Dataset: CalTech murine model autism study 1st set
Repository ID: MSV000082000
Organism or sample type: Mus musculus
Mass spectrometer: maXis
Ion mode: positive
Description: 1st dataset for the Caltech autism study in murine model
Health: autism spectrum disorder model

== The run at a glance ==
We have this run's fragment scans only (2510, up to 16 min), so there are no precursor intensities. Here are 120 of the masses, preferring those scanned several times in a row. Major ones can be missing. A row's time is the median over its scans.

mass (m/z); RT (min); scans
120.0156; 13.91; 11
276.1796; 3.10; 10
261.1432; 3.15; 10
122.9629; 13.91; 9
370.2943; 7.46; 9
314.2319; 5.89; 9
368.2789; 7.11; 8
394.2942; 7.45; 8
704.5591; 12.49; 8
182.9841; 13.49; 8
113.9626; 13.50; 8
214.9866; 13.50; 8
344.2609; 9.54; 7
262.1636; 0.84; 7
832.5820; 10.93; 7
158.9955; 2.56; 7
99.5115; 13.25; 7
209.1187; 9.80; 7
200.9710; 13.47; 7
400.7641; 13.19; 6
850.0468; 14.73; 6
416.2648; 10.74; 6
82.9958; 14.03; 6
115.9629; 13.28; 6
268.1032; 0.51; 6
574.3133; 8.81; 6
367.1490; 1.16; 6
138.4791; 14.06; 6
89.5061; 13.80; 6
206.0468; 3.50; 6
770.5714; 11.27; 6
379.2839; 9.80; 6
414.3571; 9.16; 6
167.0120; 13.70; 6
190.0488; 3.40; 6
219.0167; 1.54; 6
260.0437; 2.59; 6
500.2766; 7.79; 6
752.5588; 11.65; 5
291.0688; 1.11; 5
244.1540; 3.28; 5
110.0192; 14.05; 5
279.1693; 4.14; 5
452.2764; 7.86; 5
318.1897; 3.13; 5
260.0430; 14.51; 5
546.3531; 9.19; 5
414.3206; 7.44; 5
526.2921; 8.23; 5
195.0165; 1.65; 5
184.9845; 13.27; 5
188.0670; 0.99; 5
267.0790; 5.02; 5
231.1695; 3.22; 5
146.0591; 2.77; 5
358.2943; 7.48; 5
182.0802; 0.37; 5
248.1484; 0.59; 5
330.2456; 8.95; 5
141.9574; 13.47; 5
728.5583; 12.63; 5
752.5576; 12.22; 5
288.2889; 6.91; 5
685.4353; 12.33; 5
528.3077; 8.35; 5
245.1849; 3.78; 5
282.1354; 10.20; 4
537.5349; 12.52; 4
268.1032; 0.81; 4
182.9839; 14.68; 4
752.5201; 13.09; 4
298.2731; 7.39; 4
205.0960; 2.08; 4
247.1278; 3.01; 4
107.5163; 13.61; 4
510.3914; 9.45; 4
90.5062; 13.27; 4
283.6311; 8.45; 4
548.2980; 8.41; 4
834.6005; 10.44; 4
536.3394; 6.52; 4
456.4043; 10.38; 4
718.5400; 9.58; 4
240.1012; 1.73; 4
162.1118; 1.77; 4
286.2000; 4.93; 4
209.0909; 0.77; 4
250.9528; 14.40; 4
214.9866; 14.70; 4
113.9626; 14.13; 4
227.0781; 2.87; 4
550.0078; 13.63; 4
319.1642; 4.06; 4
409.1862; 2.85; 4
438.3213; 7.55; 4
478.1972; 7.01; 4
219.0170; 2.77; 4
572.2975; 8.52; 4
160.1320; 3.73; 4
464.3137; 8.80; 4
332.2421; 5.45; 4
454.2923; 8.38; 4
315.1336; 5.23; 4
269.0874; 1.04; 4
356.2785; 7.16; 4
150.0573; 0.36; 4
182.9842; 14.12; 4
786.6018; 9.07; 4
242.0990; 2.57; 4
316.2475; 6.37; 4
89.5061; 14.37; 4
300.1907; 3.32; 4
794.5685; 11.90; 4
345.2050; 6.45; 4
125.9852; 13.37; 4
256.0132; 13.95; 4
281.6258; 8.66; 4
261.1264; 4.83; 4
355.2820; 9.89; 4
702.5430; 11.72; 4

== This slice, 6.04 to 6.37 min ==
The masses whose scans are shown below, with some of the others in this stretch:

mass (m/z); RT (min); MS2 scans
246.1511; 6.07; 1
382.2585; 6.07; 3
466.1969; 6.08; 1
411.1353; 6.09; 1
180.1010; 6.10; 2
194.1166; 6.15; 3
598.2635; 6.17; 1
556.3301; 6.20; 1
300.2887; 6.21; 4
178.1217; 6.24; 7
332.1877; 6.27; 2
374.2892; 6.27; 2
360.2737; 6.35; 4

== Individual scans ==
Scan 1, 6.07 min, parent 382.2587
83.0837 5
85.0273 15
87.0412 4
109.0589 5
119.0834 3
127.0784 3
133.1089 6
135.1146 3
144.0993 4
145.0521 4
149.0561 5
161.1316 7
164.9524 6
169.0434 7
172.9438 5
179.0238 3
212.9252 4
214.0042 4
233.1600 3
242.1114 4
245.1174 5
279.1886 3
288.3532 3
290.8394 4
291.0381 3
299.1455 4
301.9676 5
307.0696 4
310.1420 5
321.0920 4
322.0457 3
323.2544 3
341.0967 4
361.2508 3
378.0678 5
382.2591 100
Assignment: Ion formula probably C21H36NO5+.

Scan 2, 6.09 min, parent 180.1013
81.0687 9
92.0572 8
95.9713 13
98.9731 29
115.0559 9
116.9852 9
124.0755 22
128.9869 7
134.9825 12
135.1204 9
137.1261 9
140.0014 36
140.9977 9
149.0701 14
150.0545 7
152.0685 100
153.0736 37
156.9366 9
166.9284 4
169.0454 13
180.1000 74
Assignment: C10H14NO2+; most likely C10H13NO2 as [M+H]+. No structure assigned.

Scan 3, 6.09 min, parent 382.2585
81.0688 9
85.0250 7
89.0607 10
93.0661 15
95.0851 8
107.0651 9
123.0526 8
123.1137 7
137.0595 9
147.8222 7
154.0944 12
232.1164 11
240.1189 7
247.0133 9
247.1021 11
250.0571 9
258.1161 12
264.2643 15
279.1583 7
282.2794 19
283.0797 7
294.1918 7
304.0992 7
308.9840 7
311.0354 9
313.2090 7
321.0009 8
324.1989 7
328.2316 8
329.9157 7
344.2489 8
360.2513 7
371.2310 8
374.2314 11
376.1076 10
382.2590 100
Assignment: Ion formula probably C21H36NO5+.

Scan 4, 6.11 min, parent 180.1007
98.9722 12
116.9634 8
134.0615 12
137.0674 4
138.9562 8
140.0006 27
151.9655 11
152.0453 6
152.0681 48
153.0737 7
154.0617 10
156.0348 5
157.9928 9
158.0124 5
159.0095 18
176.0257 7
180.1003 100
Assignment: Composition C10H14NO2+; not identified further. A better scan would help confirm this.

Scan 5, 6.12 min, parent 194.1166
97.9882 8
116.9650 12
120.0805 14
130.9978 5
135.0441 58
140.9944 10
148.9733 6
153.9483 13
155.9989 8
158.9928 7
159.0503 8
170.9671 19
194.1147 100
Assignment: C11H16NO2+; most likely C11H15NO2 as [M+H]+. No structure assigned.

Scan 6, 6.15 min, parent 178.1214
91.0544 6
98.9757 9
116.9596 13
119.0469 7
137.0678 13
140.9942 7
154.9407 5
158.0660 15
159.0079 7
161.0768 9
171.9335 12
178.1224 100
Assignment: Composition C11H16NO+; not identified further. A better scan would help confirm this.

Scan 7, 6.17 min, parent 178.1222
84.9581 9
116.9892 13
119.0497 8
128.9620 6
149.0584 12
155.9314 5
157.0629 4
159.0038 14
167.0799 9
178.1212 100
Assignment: Ion formula probably C11H16NO+.

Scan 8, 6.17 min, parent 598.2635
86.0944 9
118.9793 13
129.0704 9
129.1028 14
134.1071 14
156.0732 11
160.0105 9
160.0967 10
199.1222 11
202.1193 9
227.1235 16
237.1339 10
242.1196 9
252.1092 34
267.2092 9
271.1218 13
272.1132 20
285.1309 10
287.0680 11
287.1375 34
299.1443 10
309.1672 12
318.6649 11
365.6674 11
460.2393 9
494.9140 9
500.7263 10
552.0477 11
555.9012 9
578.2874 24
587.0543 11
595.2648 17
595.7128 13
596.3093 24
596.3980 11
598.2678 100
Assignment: By mass alone: 129.1028 C6H13N2O+, 129.0704 C10H9+.

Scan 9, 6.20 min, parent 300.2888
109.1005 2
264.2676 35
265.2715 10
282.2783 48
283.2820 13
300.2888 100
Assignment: Ion formula probably C18H38NO2+. A better scan would help confirm this.
Fragment ions: 264.2676 = C18H34N+ (loss of 2 H2O); 282.2783 = C18H36NO+ (loss of H2O); 300.2888 = C18H38NO2+ precursor

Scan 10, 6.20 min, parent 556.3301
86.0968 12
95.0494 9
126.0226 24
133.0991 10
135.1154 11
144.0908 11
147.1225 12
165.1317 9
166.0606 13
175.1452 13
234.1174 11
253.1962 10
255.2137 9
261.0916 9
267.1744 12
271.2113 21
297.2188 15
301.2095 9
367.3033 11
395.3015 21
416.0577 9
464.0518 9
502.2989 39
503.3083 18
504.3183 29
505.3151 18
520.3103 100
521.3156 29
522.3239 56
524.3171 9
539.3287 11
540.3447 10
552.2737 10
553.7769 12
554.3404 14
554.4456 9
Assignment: Ion formula probably C29H50NO7S+.
Fragment ions: 86.0968 = C5H12N+; 95.0494 = C6H7O+; 133.0991 = C10H13+; 135.1154 = C10H15+; 253.1962 = C16H29S+; 255.2137 = C16H31S+; 297.2188 = C21H29O+; 367.3033 = C23H43OS+; 502.2989 = C29H44NO4S+ (loss of 3 H2O); 520.3103 = C29H46NO5S+ (loss of 2 H2O)

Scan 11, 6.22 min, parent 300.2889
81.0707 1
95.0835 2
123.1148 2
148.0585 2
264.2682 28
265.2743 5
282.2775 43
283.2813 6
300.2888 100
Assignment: C18H38NO2+; most likely C18H37NO2 as [M+H]+. No structure assigned.
Fragment ions: 264.2682 = C18H34N+ (loss of 2 H2O); 282.2775 = C18H36NO+ (loss of H2O); 300.2888 = C18H38NO2+ precursor

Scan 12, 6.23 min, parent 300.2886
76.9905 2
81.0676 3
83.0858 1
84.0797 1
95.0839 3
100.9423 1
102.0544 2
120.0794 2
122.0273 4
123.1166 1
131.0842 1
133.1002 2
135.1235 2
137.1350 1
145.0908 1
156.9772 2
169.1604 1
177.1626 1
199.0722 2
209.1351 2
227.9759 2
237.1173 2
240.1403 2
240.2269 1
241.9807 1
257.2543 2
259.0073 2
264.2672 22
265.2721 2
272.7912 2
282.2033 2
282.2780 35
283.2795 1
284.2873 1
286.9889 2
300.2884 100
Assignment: C18H38NO2+; most likely C18H37NO2 as [M+H]+. No structure assigned.
Fragment ions: 83.0858 = C6H11+; 84.0797 = C5H10N+; 95.0839 = C7H11+; 102.0544 = C4H8NO2+; 133.1002 = C10H13+; 264.2672 = C18H34N+ (loss of 2 H2O); 282.2780 = C18H36NO+ (loss of H2O); 300.2884 = C18H38NO2+ precursor

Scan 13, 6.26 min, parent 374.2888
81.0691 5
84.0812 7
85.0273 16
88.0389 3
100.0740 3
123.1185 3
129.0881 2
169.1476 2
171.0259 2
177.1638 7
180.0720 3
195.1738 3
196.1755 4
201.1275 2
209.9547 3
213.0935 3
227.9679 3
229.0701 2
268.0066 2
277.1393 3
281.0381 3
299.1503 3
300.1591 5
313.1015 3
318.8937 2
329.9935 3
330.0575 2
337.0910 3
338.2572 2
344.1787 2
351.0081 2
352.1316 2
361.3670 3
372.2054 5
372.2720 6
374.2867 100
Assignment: By mass alone: 88.0389 C3H6NO2+, 84.0812 C5H10N+, 81.0691 C6H9+. Tentative formulas, best first: C20H40NO5+, score 0.32.

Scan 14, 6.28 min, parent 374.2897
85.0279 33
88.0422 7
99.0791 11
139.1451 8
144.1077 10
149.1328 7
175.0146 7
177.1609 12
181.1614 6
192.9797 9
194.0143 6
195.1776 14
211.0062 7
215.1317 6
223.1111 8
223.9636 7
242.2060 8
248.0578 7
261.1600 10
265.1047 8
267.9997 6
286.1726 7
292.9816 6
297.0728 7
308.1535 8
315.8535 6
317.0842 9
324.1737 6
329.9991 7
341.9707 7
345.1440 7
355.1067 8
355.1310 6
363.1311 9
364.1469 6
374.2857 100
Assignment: By mass alone: 149.1328 C11H17+, 85.0279 C4H5O2+.

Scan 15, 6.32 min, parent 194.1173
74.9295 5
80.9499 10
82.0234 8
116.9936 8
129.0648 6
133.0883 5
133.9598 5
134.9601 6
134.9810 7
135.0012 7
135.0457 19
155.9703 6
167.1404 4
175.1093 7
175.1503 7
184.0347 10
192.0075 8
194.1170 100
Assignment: Ion formula probably C11H16NO2+. A better scan would help confirm this.

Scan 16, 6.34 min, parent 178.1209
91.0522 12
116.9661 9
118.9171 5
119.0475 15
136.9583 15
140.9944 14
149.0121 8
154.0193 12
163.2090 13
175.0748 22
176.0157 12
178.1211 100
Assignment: Ion formula probably C11H16NO+. A better scan would help confirm this.

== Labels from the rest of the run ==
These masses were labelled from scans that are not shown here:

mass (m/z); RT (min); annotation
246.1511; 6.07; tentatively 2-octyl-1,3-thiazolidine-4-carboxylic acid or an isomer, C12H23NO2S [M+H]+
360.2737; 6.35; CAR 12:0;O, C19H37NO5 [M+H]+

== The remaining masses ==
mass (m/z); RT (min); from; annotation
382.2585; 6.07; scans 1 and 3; tentatively C21H36NO5+
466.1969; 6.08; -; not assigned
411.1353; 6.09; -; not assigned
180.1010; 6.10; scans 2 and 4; probably C10H13NO2 [M+H]+
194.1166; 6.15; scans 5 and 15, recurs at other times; probably C11H15NO2 [M+H]+ (perhaps background, or a peak's tail)
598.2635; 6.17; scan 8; not assigned
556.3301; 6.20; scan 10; tentatively C29H50NO7S+
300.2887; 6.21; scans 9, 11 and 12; probably C18H37NO2 [M+H]+
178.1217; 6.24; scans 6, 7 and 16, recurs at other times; probably C11H16NO+ (perhaps background, or a peak's tail)
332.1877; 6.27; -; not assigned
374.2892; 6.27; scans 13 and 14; not assigned